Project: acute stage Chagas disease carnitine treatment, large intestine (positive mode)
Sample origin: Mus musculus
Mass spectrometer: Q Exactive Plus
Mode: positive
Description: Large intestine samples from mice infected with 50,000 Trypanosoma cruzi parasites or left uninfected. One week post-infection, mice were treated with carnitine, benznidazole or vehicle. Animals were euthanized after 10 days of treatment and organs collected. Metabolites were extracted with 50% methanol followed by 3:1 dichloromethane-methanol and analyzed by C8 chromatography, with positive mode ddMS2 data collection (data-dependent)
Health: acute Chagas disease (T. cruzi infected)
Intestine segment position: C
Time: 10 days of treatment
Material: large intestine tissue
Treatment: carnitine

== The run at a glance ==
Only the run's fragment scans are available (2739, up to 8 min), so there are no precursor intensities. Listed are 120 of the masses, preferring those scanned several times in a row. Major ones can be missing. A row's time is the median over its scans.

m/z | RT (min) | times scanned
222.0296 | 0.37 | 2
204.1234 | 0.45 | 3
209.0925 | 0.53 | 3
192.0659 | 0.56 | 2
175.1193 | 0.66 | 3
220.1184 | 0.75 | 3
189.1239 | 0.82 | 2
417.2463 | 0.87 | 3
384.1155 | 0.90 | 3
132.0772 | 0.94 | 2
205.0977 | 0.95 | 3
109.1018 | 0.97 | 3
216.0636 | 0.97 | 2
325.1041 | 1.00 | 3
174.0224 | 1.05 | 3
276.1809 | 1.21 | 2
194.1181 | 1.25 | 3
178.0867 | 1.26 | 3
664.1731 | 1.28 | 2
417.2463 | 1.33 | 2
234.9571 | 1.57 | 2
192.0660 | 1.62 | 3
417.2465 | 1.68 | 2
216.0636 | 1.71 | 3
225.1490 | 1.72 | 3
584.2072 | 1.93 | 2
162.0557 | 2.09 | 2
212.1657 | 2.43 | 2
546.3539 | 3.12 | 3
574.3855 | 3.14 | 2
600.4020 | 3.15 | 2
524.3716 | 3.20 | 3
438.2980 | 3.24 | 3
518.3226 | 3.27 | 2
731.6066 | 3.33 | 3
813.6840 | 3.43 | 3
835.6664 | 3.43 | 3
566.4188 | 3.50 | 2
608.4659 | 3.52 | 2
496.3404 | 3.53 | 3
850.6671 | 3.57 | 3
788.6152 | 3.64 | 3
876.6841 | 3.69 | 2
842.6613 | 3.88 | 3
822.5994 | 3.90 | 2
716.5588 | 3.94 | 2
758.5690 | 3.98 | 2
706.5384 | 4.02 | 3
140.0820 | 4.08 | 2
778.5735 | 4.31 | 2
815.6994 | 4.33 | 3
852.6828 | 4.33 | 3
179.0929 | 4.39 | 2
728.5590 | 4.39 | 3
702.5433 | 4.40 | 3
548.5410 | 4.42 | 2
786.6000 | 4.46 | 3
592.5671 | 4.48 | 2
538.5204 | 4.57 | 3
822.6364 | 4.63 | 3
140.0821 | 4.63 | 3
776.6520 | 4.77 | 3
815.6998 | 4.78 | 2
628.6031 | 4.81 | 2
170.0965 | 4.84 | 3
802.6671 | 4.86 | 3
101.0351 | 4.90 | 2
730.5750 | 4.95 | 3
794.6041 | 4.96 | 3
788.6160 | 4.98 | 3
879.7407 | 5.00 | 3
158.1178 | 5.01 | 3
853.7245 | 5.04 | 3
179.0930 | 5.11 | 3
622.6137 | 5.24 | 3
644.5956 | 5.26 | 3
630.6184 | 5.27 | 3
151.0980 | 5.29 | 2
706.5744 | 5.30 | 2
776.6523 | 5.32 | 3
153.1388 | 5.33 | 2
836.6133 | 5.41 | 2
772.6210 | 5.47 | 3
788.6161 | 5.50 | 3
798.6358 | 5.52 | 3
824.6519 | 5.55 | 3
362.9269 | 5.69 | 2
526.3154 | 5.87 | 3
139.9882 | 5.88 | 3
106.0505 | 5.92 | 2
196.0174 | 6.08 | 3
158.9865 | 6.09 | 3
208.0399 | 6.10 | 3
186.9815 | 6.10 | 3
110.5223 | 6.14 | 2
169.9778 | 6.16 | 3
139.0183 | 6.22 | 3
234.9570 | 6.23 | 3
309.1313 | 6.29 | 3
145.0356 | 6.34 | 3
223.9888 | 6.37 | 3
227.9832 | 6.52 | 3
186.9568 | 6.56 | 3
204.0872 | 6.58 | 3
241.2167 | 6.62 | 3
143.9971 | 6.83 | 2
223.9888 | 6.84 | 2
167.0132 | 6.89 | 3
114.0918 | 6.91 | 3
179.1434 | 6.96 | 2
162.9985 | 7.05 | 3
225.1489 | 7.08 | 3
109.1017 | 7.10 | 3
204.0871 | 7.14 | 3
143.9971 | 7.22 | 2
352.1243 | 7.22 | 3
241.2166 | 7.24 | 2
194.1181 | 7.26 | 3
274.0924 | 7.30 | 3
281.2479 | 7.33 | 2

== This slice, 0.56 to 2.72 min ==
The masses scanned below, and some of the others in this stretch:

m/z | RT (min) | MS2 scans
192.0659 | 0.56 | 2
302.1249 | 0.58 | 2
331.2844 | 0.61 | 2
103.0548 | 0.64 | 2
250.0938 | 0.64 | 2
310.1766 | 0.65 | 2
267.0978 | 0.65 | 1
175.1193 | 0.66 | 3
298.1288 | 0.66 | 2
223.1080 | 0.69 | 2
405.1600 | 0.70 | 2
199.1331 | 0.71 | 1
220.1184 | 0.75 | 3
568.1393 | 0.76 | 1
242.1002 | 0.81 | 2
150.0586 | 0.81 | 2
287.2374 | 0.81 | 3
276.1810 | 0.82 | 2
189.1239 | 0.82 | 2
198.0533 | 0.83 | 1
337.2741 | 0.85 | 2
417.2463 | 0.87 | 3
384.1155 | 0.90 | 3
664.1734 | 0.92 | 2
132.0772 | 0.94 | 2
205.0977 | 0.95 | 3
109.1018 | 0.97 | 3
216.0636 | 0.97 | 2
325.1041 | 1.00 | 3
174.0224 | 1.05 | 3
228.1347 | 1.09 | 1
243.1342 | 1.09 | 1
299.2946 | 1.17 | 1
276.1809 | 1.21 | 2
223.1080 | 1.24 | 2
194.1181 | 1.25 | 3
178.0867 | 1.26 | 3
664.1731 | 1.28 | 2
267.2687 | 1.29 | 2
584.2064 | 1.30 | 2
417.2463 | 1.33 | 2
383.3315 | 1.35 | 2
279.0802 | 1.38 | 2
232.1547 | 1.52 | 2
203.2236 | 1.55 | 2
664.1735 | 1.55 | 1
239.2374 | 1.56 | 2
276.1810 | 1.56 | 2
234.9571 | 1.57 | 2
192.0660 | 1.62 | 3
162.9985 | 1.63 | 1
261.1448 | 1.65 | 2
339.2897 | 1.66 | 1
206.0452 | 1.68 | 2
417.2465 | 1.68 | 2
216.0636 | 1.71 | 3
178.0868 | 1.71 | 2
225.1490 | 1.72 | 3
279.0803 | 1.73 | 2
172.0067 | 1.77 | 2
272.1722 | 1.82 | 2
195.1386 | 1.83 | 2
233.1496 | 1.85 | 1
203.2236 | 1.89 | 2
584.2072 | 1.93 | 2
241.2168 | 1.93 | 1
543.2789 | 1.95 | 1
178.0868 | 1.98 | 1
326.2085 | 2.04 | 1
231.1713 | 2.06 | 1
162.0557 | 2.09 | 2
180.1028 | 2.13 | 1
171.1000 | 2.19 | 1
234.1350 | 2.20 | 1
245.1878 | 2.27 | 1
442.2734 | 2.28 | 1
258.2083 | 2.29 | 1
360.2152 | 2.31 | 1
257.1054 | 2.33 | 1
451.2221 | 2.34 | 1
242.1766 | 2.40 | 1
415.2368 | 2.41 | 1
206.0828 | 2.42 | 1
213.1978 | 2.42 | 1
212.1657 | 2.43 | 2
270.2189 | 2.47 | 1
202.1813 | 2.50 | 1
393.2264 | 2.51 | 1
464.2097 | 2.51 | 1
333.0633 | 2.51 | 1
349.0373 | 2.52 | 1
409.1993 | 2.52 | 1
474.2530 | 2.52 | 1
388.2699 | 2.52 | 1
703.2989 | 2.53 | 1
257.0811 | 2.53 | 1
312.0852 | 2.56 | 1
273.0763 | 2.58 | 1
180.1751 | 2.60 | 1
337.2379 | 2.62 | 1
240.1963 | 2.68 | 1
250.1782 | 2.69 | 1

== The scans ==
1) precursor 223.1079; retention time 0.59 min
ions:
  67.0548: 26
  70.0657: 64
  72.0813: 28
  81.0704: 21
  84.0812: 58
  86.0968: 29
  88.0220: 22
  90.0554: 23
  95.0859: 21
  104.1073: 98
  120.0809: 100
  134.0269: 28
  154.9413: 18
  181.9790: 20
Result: Likely formula C11H14N2O3 ([M+H]+, ion C11H15N2O3+).
Peak assignments:
120.0809 = C8H10N+
95.0859 = C7H11+
90.0554 = C3H8NO2+
86.0968 = C5H12N+
84.0812 = C5H10N+
81.0704 = C6H9+
72.0813 = C4H10N+
70.0657 = C4H8N+
67.0548 = C5H7+

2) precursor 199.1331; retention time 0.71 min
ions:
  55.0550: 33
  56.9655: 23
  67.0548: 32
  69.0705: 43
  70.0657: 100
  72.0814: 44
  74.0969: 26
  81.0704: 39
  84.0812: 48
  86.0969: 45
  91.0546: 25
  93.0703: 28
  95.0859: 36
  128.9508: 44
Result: By mass alone: 95.0859 C7H11+, 93.0703 C7H9+, 81.0704 C6H9+, 74.0969 C4H12N+, 69.0705 C5H9+, 67.0548 C5H7+, 55.0550 C4H7+.

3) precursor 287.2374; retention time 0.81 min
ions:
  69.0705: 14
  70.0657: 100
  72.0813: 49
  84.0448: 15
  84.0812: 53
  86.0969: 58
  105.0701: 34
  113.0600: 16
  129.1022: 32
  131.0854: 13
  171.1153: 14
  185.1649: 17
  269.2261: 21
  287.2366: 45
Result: Precursor loses H2O to 269.2261. By mass alone: 131.0854 C10H11+, 105.0701 C8H9+, 86.0969 C5H12N+, 84.0812 C5H10N+, 84.0448 C4H6NO+, 72.0813 C4H10N+, 70.0657 C4H8N+, 69.0705 C5H9+. Commonly read as 86.0969 (leucine or isoleucine immonium), 84.0812 (lysine or pipecolate immonium), 84.0448 (glutamate or glutamine fragment), though other structures fit.

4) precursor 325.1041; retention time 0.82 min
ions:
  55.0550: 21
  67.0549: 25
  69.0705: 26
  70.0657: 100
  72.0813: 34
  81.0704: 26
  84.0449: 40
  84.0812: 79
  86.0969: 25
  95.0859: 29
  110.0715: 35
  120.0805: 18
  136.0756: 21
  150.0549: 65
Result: By mass alone: 120.0805 C8H10N+, 110.0715 C5H8N3+, 95.0859 C7H11+, 86.0969 C5H12N+, 84.0812 C5H10N+, 84.0449 C4H6NO+, 81.0704 C6H9+, 72.0813 C4H10N+, 70.0657 C4H8N+, 69.0705 C5H9+, 67.0549 C5H7+, 55.0550 C4H7+. Commonly read as 120.0805 (phenylalanine immonium), 110.0715 (histidine immonium), 86.0969 (leucine or isoleucine immonium), though other structures fit. Ranked ion formulas (unconfirmed): C14H17N2O7+, score 0.21.

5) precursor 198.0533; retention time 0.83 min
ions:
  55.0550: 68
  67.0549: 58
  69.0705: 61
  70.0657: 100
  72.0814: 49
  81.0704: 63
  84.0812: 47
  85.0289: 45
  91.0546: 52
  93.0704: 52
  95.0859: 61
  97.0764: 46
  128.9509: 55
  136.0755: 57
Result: Ion formula probably C10H9NNaO2+. Another ion of the same compound would help confirm this.

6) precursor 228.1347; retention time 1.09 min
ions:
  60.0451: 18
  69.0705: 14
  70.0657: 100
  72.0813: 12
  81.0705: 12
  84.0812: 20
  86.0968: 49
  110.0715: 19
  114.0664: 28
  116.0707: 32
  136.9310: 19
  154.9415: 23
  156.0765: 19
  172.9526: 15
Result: The ion is C10H18N3O3+. Another ion of the same compound would help confirm this.
Peak assignments:
156.0765 = C6H10N3O2+ loss of C4H8O
116.0707 = C5H10NO2+
114.0664 = C4H8N3O+
110.0715 = C5H8N3+
86.0968 = C5H12N+
84.0812 = C5H10N+
81.0705 = C6H9+
72.0813 = C4H10N+
70.0657 = C4H8N+
69.0705 = C5H9+
60.0451 = C2H6NO+

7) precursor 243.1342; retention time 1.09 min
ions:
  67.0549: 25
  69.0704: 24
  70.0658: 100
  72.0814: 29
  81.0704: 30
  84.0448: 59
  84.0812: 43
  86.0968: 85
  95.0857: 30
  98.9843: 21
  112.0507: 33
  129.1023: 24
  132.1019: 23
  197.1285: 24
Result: The ion is C11H19N2O4+.
Peak assignments:
197.1285 = C10H17N2O2+ loss of CH2O2
132.1019 = C6H14NO2+
129.1023 = C6H13N2O+
95.0857 = C7H11+
86.0968 = C5H12N+
84.0812 = C5H10N+
84.0448 = C4H6NO+
81.0704 = C6H9+
72.0814 = C4H10N+
70.0658 = C4H8N+
69.0704 = C5H9+
67.0549 = C5H7+

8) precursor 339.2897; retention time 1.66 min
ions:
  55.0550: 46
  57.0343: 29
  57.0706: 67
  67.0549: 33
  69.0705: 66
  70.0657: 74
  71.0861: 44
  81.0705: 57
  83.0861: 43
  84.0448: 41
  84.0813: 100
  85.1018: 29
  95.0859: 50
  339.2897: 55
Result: By mass alone: 95.0859 C7H11+, 85.1018 C6H13+, 84.0813 C5H10N+, 84.0448 C4H6NO+, 83.0861 C6H11+, 81.0705 C6H9+, 71.0861 C5H11+, 70.0657 C4H8N+, 69.0705 C5H9+, 67.0549 C5H7+, 57.0706 C4H9+, 57.0343 C3H5O+, 55.0550 C4H7+. Commonly read as 84.0813 (lysine or pipecolate immonium), 84.0448 (glutamate or glutamine fragment), 70.0657 (proline immonium), though other structures fit.

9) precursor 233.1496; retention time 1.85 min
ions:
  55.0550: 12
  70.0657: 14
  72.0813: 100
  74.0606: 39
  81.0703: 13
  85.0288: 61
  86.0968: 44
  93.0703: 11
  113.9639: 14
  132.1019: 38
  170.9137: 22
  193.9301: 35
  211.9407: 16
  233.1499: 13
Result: The ion is C10H21N2O4+.
Peak assignments:
233.1499 = precursor
132.1019 = C6H14NO2+
93.0703 = C7H9+
86.0968 = C5H12N+
85.0288 = C4H5O2+
81.0703 = C6H9+
74.0606 = C3H8NO+
72.0813 = C4H10N+
70.0657 = C4H8N+
55.0550 = C4H7+

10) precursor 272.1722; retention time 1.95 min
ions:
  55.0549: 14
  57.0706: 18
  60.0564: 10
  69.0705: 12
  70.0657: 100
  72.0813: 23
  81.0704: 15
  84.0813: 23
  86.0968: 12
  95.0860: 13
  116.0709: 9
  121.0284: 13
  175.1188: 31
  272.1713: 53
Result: Likely formula C11H21N5O3 ([M+H]+, ion C11H22N5O3+). Likely class: Carboxylic acids and derivatives.
Peak assignments:
272.1713 = precursor
175.1188 = C6H15N4O2+ loss of C5H7NO
121.0284 = C7H5O2+
116.0709 = C5H10NO2+
95.0860 = C7H11+
86.0968 = C5H12N+
84.0813 = C5H10N+
81.0704 = C6H9+
72.0813 = C4H10N+
70.0657 = C4H8N+
69.0705 = C5H9+
57.0706 = C4H9+
55.0549 = C4H7+

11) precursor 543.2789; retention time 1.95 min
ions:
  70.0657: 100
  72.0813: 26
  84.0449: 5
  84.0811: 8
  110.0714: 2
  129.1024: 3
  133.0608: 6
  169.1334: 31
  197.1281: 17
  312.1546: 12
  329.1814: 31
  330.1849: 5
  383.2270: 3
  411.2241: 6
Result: Likely formula C23H38N6O9 ([M+H]+, ion C23H39N6O9+). Likely class: Polypeptides.
Peak assignments:
411.2241 = C19H31N4O6+
197.1281 = C10H17N2O2+
169.1334 = C9H17N2O+
133.0608 = C4H9N2O3+
84.0811 = C5H10N+
84.0449 = C4H6NO+
72.0813 = C4H10N+
70.0657 = C4H8N+
Chance of each structure for C23H38N6O9 [M+H]+:
CC(C)C(N)C(=O)NC(CC(=O)O)C(=O)N1CCCC1C(=O)NC(C(=O)NC(CC(N)=O)C(=O)O)C(C)C (in silico) (0.20)
not listed (0.80)

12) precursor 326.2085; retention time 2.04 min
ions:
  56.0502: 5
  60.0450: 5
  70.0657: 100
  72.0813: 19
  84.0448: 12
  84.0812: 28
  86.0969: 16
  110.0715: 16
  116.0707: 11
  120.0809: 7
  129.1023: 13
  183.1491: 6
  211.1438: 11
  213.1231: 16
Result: Likely formula C16H27N3O4 ([M+H]+, ion C16H28N3O4+).
Peak assignments:
213.1231 = C10H17N2O3+
211.1438 = C11H19N2O2+
183.1491 = C10H19N2O+
129.1023 = C6H13N2O+
120.0809 = C8H10N+
116.0707 = C5H10NO2+
110.0715 = C5H8N3+
86.0969 = C5H12N+
84.0812 = C5H10N+
84.0448 = C4H6NO+
72.0813 = C4H10N+
70.0657 = C4H8N+
60.0450 = C2H6NO+
56.0502 = C3H6N+
Chance of each structure for C16H27N3O4 [M+H]+:
Pro-Ile-Pro, CCC(C)C(NC(=O)C1CCCN1)C(=O)N1CCCC1C(=O)O (0.39)
Pro-Leu-Pro, CC(C)CC(NC(=O)C1CCCN1)C(=O)N1CCCC1C(=O)O (0.07)
Ile-Pro-Pro, CCC(C)C(N)C(=O)N1CCCC1C(=O)N1CCCC1C(=O)O (0.04)
not listed (0.50)

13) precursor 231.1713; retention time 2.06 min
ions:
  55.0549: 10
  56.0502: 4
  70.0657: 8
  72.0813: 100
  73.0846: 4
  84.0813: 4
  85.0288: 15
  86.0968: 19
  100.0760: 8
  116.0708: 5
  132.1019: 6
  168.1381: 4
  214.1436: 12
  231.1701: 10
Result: Ion formula probably C11H23N2O3+.
Peak assignments:
231.1701 = precursor
214.1436 = C11H20NO3+ loss of NH3
168.1381 = C10H18NO+ loss of CH5NO2
132.1019 = C6H14NO2+ loss of C5H9NO
116.0708 = C5H10NO2+
100.0760 = C5H10NO+
86.0968 = C5H12N+
85.0288 = C4H5O2+
72.0813 = C4H10N+
70.0657 = C4H8N+
55.0549 = C4H7+

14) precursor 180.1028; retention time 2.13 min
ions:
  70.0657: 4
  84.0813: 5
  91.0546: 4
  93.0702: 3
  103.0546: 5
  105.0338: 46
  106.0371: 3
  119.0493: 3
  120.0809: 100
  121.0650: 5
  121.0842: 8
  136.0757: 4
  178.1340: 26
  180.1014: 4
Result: Likely formula C10H13NO2 ([M+H]+, ion C10H14NO2+).
Peak assignments:
180.1014 = precursor
136.0757 = C8H10NO+ loss of C2H4O
121.0650 = C8H9O+ loss of C2H5NO
120.0809 = C8H10N+ loss of C2H4O2
105.0338 = C7H5O+ loss of C3H9NO
103.0546 = C8H7+ loss of C2H7NO2
84.0813 = C5H10N+ loss of C5H4O2
70.0657 = C4H8N+
Chance of each structure for C10H13NO2 [M+H]+:
Methyl l-phenylalaninate, COC(=O)C(N)Cc1ccccc1 (0.26)
not listed (0.74)

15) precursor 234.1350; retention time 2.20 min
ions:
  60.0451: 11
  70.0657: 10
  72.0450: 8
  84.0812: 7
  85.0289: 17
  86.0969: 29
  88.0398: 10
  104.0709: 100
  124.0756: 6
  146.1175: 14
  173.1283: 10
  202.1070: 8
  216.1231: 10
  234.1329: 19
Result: Tentatively Methyl pantothenate, COC(=O)CCNC(=O)C(O)C(C)(C)CO (C10H19NO5, [M+H]+).
Peak assignments:
234.1329 = precursor
216.1231 = C10H18NO4+ loss of H2O
202.1070 = C9H16NO4+ loss of CH4O
146.1175 = C7H16NO2+ loss of C3H4O3
124.0756 = C7H10NO+
104.0709 = C4H10NO2+
88.0398 = C3H6NO2+
86.0969 = C5H12N+
85.0289 = C4H5O2+
84.0812 = C5H10N+
72.0450 = C3H6NO+
70.0657 = C4H8N+
60.0451 = C2H6NO+
Chance of each structure for C10H19NO5 [M+H]+:
Methyl pantothenate, COC(=O)CCNC(=O)C(O)C(C)(C)CO (0.60)
not listed (0.40)

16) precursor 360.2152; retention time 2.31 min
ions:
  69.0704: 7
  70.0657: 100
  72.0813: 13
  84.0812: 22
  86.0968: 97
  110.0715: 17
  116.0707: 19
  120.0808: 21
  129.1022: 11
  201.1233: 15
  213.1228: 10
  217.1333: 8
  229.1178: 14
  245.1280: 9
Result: Likely formula C16H29N3O6 ([M+H]+, ion C16H30N3O6+).
Peak assignments:
245.1280 = C14H17N2O2+
217.1333 = C13H17N2O+
201.1233 = C9H17N2O3+
129.1022 = C6H13N2O+
120.0808 = C8H10N+
116.0707 = C5H10NO2+
110.0715 = C5H8N3+
86.0968 = C5H12N+
84.0812 = C5H10N+
72.0813 = C4H10N+
70.0657 = C4H8N+
69.0704 = C5H9+
Chance of each structure for C16H29N3O6 [M+H]+:
Ile-Asp-Ile, CCC(C)C(N)C(=O)NC(CC(=O)O)C(=O)NC(C(=O)O)C(C)CC (0.11)
Leu-Asp-Leu, CC(C)CC(N)C(=O)NC(CC(=O)O)C(=O)NC(CC(C)C)C(=O)O (0.08)
Leu-Asp-Ile, CCC(C)C(NC(=O)C(CC(=O)O)NC(=O)C(N)CC(C)C)C(=O)O (0.07)
Ile-Asp-Leu, CCC(C)C(N)C(=O)NC(CC(=O)O)C(=O)NC(CC(C)C)C(=O)O (0.06)
not listed (0.68)

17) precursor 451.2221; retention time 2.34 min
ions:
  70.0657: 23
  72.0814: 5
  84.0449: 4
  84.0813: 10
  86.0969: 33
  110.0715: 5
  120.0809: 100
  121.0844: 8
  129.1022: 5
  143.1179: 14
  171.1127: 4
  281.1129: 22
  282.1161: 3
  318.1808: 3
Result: Likely formula C21H30N4O7 ([M+H]+, ion C21H31N4O7+).
Peak assignments:
281.1129 = C13H17N2O5+
171.1127 = C8H15N2O2+
143.1179 = C7H15N2O+
129.1022 = C6H13N2O+
120.0809 = C8H10N+
110.0715 = C5H8N3+
86.0969 = C5H12N+
84.0813 = C5H10N+
84.0449 = C4H6NO+
72.0814 = C4H10N+
70.0657 = C4H8N+

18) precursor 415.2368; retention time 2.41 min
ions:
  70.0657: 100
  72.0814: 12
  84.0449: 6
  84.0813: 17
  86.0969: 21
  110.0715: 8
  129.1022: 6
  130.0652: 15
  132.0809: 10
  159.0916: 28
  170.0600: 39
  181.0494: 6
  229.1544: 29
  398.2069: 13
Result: Likely formula C22H30N4O4 ([M+H]+, ion C22H31N4O4+).
Peak assignments:
398.2069 = C22H28N3O4+ loss of NH3
229.1544 = C11H21N2O3+
181.0494 = C9H9O4+
170.0600 = C11H8NO+
159.0916 = C10H11N2+
132.0809 = C9H10N+
130.0652 = C9H8N+
129.1022 = C6H13N2O+
110.0715 = C5H8N3+
86.0969 = C5H12N+
84.0813 = C5H10N+
84.0449 = C4H6NO+
72.0814 = C4H10N+
70.0657 = C4H8N+
Chance of each structure for C22H30N4O4 [M+H]+:
CCC(C)C(NC(=O)C1CCCN1C(=O)C(N)Cc1c[nH]c2ccccc12)C(=O)O (0.49)
CC(C)CC(NC(=O)C1CCCN1C(=O)C(N)Cc1c[nH]c2ccccc12)C(=O)O (0.05)
not listed (0.46)

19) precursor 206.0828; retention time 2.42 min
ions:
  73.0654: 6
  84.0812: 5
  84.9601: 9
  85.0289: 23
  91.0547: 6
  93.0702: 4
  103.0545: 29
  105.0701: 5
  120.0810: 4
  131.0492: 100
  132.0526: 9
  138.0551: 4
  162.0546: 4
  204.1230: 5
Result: The ion is C11H12NO3+.
Peak assignments:
138.0551 = C7H8NO2+ loss of C4H4O
131.0492 = C9H7O+ loss of C2H5NO2
120.0810 = C8H10N+ loss of C3H2O3
105.0701 = C8H9+
103.0545 = C8H7+
91.0547 = C7H7+
85.0289 = C4H5O2+

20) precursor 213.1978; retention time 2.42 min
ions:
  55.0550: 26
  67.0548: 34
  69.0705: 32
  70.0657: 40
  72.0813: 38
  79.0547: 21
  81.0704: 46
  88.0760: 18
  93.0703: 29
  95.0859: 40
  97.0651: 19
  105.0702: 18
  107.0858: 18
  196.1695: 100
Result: By mass alone: 97.0651 C6H9O+, 95.0859 C7H11+, 88.0760 C4H10NO+, 81.0704 C6H9+, 72.0813 C4H10N+, 70.0657 C4H8N+, 69.0705 C5H9+, 67.0548 C5H7+, 55.0550 C4H7+. Commonly read as 70.0657 (proline immonium), though other structures fit.

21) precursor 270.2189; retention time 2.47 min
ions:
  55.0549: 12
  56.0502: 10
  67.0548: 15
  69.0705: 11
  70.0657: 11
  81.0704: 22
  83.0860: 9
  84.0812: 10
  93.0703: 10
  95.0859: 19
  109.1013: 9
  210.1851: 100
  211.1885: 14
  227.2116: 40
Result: Ranked ion formulas (unconfirmed): C14H28N3O2+, score 0.71. The first would be C14H27N3O2 as [M+H]+. If C14H28N3O2+: fragment formulas: 227.2116 C13H27N2O+, 210.1851 C13H24NO+, 109.1013 C8H13+, 95.0859 C7H11+, 93.0703 C7H9+, 84.0812 C5H10N+, 83.0860 C6H11+, 81.0704 C6H9+, 70.0657 C4H8N+, 69.0705 C5H9+, 67.0548 C5H7+, 56.0502 C3H6N+, 55.0549 C4H7+.

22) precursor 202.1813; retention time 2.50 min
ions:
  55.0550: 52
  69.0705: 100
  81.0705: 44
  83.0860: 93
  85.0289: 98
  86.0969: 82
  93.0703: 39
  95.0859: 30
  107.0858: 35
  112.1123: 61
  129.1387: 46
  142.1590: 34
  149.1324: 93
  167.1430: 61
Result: The ion is C11H24NO2+.
Peak assignments:
167.1430 = C11H19O+ loss of H2O + NH3
149.1324 = C11H17+ loss of 2 H2O + NH3
142.1590 = C9H20N+ loss of C2H4O2
112.1123 = C7H14N+ loss of C4H10O2
107.0858 = C8H11+
95.0859 = C7H11+
93.0703 = C7H9+
86.0969 = C5H12N+
85.0289 = C4H5O2+
83.0860 = C6H11+
81.0705 = C6H9+
69.0705 = C5H9+
55.0550 = C4H7+

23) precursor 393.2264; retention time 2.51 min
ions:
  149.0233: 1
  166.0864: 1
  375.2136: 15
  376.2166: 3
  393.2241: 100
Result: Tentatively 6-keto-PGF1a, CCCCCC(O)C=CC1C(O)CC(O)C1CC(=O)CCCCC(=O)O (C20H34O6, [M+Na]+).
Peak assignments:
393.2241 = precursor
375.2136 = C20H32NaO5+ loss of H2O
149.0233 = C8H5O3+
Chance of each structure for C20H34O6 [M+Na]+:
6-keto-PGF1a, CCCCCC(O)C=CC1C(O)CC(O)C1CC(=O)CCCCC(=O)O (0.64)
TXB2, CCCCCC(O)C=CC1OC(O)CC(O)C1CC=CCCCC(=O)O (0.12)
19R-Hydroxy-PGE1, CC(O)CCCC(O)C=CC1C(O)CC(=O)C1CCCCCCC(=O)O (0.06)
not listed (0.18)

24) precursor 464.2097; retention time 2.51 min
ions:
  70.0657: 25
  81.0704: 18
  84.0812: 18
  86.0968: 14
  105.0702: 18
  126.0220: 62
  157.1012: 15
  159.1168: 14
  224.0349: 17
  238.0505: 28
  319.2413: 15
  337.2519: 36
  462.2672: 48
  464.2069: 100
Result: By mass alone: 159.1168 C12H15+, 157.1012 C12H13+, 105.0702 C8H9+, 86.0968 C5H12N+, 84.0812 C5H10N+, 81.0704 C6H9+, 70.0657 C4H8N+. Commonly read as 86.0968 (leucine or isoleucine immonium), 84.0812 (lysine or pipecolate immonium), 70.0657 (proline immonium), though other structures fit.

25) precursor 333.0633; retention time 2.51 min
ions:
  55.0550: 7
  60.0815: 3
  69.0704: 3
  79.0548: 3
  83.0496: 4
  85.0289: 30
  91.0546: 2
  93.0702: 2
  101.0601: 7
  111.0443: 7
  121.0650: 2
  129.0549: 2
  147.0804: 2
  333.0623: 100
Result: By mass alone: 129.0549 C6H9O3+, 121.0650 C8H9O+, 111.0443 C6H7O2+, 101.0601 C5H9O2+, 93.0702 C7H9+, 91.0546 C7H7+, 85.0289 C4H5O2+, 83.0496 C5H7O+, 79.0548 C6H7+, 69.0704 C5H9+, 60.0815 C3H10N+, 55.0550 C4H7+. Commonly read as 85.0289 (the acylcarnitine marker), though other structures fit. Ranked ion formulas (unconfirmed): C13H17O8S+, score 0.11.

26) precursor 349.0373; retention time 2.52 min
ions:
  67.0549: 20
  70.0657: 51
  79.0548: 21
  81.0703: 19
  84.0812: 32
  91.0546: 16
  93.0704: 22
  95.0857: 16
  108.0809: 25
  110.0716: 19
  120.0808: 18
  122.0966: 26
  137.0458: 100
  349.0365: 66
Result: [M+K]+ of C12H14N4O4S, probably Sulfadimethoxine, COc1cc(NS(=O)(=O)c2ccc(N)cc2)nc(OC)n1. A better scan would help confirm this.
Peak assignments:
349.0365 = precursor
137.0458 = C5H5N4O+
122.0966 = C8H12N+
120.0808 = C8H10N+
110.0716 = C5H8N3+
108.0809 = C7H10N+
95.0857 = C7H11+
93.0704 = C7H9+
91.0546 = C7H7+
84.0812 = C5H10N+
81.0703 = C6H9+
79.0548 = C6H7+
70.0657 = C4H8N+
67.0549 = C5H7+
Chance of each structure for C12H14N4O4S [M+K]+:
Sulfadimethoxine, COc1cc(NS(=O)(=O)c2ccc(N)cc2)nc(OC)n1 (0.76)
not listed (0.24)

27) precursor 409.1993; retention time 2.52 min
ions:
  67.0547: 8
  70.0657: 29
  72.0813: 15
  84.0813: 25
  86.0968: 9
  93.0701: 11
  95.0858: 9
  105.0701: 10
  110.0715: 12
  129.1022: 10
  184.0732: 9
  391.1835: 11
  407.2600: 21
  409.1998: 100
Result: Elutes with scan 23, and together they fit one molecule, C20H34O6, as [M+Na]+ there and [M+K]+ here. From this scan alone: By mass alone: 110.0715 C5H8N3+, 105.0701 C8H9+, 95.0858 C7H11+, 93.0701 C7H9+, 86.0968 C5H12N+, 84.0813 C5H10N+, 72.0813 C4H10N+, 70.0657 C4H8N+, 67.0547 C5H7+. Commonly read as 110.0715 (histidine immonium), 84.0813 (lysine or pipecolate immonium), 70.0657 (proline immonium), though other structures fit.

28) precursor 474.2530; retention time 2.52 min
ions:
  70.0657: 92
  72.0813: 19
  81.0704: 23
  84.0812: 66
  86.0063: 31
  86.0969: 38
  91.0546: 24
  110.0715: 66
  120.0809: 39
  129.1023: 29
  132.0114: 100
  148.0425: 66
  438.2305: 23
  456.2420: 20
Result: Ion formula probably C23H40NO7S+. Another ion of the same compound would help confirm this.
Peak assignments:
456.2420 = C23H38NO6S+ loss of H2O
438.2305 = C23H36NO5S+ loss of 2 H2O
148.0425 = C5H10NO2S+
132.0114 = C4H6NO2S+
120.0809 = C8H10N+
91.0546 = C7H7+
86.0969 = C5H12N+
86.0063 = C3H4NS+
84.0812 = C5H10N+
81.0704 = C6H9+
72.0813 = C4H10N+
70.0657 = C4H8N+

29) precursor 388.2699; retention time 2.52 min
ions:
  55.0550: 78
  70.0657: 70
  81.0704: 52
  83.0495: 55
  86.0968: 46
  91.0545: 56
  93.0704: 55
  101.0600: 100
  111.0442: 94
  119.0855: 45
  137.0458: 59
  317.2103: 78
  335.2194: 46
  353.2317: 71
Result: Appears at about the same time as scan 23, and the two masses fit one molecule, C20H34O6, as [M+Na]+ there and [M+NH4]+ here. So this ion is probably C20H38NO6+.
Peak assignments:
353.2317 = C20H33O5+ loss of H2O + NH3
119.0855 = C9H11+
111.0442 = C6H7O2+
101.0600 = C5H9O2+
93.0704 = C7H9+
91.0545 = C7H7+
83.0495 = C5H7O+
81.0704 = C6H9+
55.0550 = C4H7+

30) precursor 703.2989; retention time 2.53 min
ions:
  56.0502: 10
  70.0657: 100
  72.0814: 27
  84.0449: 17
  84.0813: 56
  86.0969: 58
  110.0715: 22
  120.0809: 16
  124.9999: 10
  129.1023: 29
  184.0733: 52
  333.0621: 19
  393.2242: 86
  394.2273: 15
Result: By mass alone: 120.0809 C8H10N+, 110.0715 C5H8N3+, 86.0969 C5H12N+, 84.0813 C5H10N+, 84.0449 C4H6NO+, 72.0814 C4H10N+, 70.0657 C4H8N+, 56.0502 C3H6N+. Commonly read as 120.0809 (phenylalanine immonium), 110.0715 (histidine immonium), 84.0813 (lysine or pipecolate immonium), though other structures fit.

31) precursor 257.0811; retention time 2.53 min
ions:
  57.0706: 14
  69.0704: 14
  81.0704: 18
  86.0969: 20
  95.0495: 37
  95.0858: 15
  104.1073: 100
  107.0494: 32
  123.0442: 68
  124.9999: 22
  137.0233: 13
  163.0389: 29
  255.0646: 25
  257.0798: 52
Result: By mass alone: 107.0494 C7H7O+, 104.1073 C5H14NO+, 95.0495 C6H7O+, 86.0969 C5H12N+, 69.0704 C5H9+, 57.0706 C4H9+. Commonly read as 104.1073 (choline), though other structures fit.

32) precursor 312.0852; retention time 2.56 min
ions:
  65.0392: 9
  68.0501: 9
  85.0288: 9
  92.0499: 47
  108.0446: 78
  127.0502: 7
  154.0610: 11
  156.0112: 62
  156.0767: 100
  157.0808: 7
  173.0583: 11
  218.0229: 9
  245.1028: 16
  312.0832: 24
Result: Formula only (level 4): C13H17N3O2S2, [M+H]+.
Peak assignments:
312.0832 = precursor
173.0583 = C9H7N3O+•
156.0767 = C6H10N3O2+
156.0112 = C6H6NO2S+
154.0610 = C6H8N3O2+
127.0502 = C5H7N2O2+
108.0446 = C6H6NO+
92.0499 = C6H6N+
85.0288 = C4H5O2+
68.0501 = C4H6N+
65.0392 = C5H5+

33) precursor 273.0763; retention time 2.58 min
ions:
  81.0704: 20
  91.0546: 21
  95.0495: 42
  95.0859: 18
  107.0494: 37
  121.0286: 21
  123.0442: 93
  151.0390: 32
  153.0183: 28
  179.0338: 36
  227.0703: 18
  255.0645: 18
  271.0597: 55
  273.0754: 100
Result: Level 4: C15H12O5 | [M+H]+.
Peak assignments:
273.0754 = precursor
227.0703 = C14H11O3+ loss of CH2O2
179.0338 = C9H7O4+ loss of C6H6O
153.0183 = C7H5O4+
151.0390 = C8H7O3+
123.0442 = C7H7O2+
121.0286 = C7H5O2+
107.0494 = C7H7O+
95.0495 = C6H7O+
91.0546 = C7H7+

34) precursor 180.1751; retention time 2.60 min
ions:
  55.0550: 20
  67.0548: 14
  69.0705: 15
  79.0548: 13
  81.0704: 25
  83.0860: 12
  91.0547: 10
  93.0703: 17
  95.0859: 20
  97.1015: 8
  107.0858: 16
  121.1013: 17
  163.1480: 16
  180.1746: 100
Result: The ion is C12H22N+.
Peak assignments:
180.1746 = precursor
163.1480 = C12H19+ loss of NH3
121.1013 = C9H13+ loss of C3H9N
107.0858 = C8H11+ loss of C4H11N
97.1015 = C7H13+ loss of C5H9N
95.0859 = C7H11+ loss of C5H11N
93.0703 = C7H9+ loss of C5H13N
91.0547 = C7H7+
83.0860 = C6H11+ loss of C6H11N
81.0704 = C6H9+ loss of C6H13N
79.0548 = C6H7+
69.0705 = C5H9+
67.0548 = C5H7+
55.0550 = C4H7+

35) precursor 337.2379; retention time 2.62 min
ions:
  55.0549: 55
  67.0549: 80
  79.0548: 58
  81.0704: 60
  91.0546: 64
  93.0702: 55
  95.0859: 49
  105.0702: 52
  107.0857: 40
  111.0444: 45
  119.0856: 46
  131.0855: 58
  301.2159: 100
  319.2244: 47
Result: The ion is C20H33O4+.
Peak assignments:
301.2159 = C20H29O2+ loss of 2 H2O
131.0855 = C10H11+
119.0856 = C9H11+
111.0444 = C6H7O2+
107.0857 = C8H11+
105.0702 = C8H9+
95.0859 = C7H11+
93.0702 = C7H9+
91.0546 = C7H7+
81.0704 = C6H9+
79.0548 = C6H7+
67.0549 = C5H7+
55.0549 = C4H7+

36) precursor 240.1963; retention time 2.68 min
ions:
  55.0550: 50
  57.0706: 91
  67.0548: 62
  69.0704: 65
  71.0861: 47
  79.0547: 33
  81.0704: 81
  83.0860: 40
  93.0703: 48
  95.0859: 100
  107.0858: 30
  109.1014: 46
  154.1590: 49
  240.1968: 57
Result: The ion is C14H26NO2+.
Peak assignments:
240.1968 = precursor
154.1590 = C10H20N+ loss of C4H6O2
109.1014 = C8H13+
107.0858 = C8H11+
95.0859 = C7H11+
93.0703 = C7H9+
83.0860 = C6H11+
81.0704 = C6H9+
79.0547 = C6H7+
71.0861 = C5H11+
69.0704 = C5H9+
67.0548 = C5H7+
57.0706 = C4H9+
55.0550 = C4H7+

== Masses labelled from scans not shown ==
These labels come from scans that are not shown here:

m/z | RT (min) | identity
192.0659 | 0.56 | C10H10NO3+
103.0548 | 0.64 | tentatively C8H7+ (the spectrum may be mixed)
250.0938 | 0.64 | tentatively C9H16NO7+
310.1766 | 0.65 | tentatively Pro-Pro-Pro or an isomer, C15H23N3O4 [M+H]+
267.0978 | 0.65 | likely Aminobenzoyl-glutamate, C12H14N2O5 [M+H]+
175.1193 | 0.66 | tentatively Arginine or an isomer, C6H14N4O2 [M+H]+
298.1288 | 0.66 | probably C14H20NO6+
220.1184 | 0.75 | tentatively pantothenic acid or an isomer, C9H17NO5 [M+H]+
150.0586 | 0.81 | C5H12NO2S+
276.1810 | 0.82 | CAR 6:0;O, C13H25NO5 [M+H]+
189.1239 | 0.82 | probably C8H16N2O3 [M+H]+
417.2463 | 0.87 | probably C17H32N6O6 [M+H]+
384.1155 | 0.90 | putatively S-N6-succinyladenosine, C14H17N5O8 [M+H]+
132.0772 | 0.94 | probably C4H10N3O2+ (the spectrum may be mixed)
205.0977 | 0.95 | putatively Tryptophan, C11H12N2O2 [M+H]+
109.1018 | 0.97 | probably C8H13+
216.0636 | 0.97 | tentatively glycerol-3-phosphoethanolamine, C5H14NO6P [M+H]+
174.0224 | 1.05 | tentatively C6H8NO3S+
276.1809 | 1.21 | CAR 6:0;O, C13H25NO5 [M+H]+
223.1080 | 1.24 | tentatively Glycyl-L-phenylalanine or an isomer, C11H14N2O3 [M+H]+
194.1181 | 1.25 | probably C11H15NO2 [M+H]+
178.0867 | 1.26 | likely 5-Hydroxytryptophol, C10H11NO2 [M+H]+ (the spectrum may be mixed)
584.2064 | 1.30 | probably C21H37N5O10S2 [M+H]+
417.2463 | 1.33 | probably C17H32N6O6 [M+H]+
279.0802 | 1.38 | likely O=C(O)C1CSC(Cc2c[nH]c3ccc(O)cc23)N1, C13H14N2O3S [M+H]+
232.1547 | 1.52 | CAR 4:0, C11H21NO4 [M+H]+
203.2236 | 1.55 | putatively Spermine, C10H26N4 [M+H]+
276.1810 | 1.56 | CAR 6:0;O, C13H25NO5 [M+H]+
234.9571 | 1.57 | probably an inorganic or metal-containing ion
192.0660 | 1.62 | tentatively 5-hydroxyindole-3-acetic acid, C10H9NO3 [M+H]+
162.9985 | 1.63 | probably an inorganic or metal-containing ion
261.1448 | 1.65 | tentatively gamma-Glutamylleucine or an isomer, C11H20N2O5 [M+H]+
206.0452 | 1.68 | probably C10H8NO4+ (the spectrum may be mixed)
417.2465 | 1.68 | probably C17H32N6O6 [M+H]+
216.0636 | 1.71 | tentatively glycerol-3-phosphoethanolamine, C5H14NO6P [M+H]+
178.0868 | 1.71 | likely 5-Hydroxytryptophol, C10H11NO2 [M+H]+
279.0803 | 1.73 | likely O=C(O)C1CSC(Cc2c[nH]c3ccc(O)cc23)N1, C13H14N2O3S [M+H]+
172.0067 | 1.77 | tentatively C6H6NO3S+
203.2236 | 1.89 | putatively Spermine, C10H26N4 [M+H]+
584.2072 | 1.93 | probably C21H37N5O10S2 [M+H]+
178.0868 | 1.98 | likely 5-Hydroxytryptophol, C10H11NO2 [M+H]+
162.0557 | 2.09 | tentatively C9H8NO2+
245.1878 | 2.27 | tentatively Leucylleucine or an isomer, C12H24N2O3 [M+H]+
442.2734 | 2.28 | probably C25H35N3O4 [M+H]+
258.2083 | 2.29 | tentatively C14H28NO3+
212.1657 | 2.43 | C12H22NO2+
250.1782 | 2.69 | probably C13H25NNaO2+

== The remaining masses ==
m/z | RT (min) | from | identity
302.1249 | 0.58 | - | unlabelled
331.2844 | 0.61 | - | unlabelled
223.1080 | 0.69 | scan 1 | probably C11H14N2O3 [M+H]+
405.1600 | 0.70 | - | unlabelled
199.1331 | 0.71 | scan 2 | unlabelled
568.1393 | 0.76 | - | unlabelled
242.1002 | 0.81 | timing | probably [M+Na]+ of the molecule that gives 220.1184 (tentatively pantothenic acid or an isomer)
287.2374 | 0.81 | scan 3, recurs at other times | unlabelled (perhaps background, or a peak's tail)
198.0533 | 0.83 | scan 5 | tentatively C10H9NNaO2+
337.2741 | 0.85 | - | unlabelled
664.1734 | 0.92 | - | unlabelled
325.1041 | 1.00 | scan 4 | unlabelled
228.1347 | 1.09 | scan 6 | probably C10H18N3O3+
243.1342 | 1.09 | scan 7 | C11H19N2O4+
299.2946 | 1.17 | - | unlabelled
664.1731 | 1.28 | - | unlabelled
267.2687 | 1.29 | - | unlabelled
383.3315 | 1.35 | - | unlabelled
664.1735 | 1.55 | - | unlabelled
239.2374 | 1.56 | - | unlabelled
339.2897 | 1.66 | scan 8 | unlabelled
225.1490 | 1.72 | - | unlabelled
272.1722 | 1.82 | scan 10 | probably C11H21N5O3 [M+H]+
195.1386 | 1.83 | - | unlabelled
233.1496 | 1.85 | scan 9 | C10H21N2O4+
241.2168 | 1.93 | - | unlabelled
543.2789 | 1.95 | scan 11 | probably C23H38N6O9 [M+H]+
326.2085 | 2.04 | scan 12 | probably C16H27N3O4 [M+H]+
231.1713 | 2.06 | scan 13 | tentatively C11H23N2O3+
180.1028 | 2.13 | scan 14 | probably C10H13NO2 [M+H]+
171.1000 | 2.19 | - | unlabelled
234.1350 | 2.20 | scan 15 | tentatively Methyl pantothenate, C10H19NO5 [M+H]+
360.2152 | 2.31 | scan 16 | probably C16H29N3O6 [M+H]+
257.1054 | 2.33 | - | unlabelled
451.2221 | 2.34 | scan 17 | probably C21H30N4O7 [M+H]+
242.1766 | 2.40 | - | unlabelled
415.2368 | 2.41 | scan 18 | probably C22H30N4O4 [M+H]+
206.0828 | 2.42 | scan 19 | C11H12NO3+
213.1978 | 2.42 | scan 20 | unlabelled
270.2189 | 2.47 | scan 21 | unlabelled
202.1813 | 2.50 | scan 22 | C11H24NO2+
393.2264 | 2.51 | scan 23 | tentatively 6-keto-PGF1a, C20H34O6 [M+Na]+
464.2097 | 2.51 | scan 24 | unlabelled
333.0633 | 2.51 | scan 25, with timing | probably [M+Na]+ of the molecule that gives 349.0373 (likely Sulfadimethoxine), often an added standard
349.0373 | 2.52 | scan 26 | likely Sulfadimethoxine, C12H14N4O4S [M+K]+, often an added standard
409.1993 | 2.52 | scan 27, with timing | probably [M+K]+ of the molecule that gives 393.2264 (tentatively 6-keto-PGF1a)
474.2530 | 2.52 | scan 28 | tentatively C23H40NO7S+
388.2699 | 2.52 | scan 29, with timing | probably [M+NH4]+ of the molecule that gives 393.2264 (tentatively 6-keto-PGF1a)
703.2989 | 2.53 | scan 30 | unlabelled
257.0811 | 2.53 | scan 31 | unlabelled
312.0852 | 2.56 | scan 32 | probably C13H17N3O2S2 [M+H]+
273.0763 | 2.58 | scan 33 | probably C15H12O5 [M+H]+
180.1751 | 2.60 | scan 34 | C12H22N+
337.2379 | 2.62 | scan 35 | C20H33O4+
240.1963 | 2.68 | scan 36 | C14H26NO2+

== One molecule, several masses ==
- At 0.75 min, 2 masses probably come from one molecule, tentatively pantothenic acid or an isomer (C9H17NO5): 220.1184 [M+H]+ and 242.1002 [M+Na]+.
- At 2.51 min, 3 masses probably come from one molecule, tentatively 6-keto-PGF1a (C20H34O6): 393.2264 [M+Na]+, 388.2699 [M+NH4]+ and 409.1993 [M+K]+.
- At 2.52 min, 2 masses probably come from one molecule, likely Sulfadimethoxine (C12H14N4O4S), often an added standard: 349.0373 [M+K]+ and 333.0633 [M+Na]+.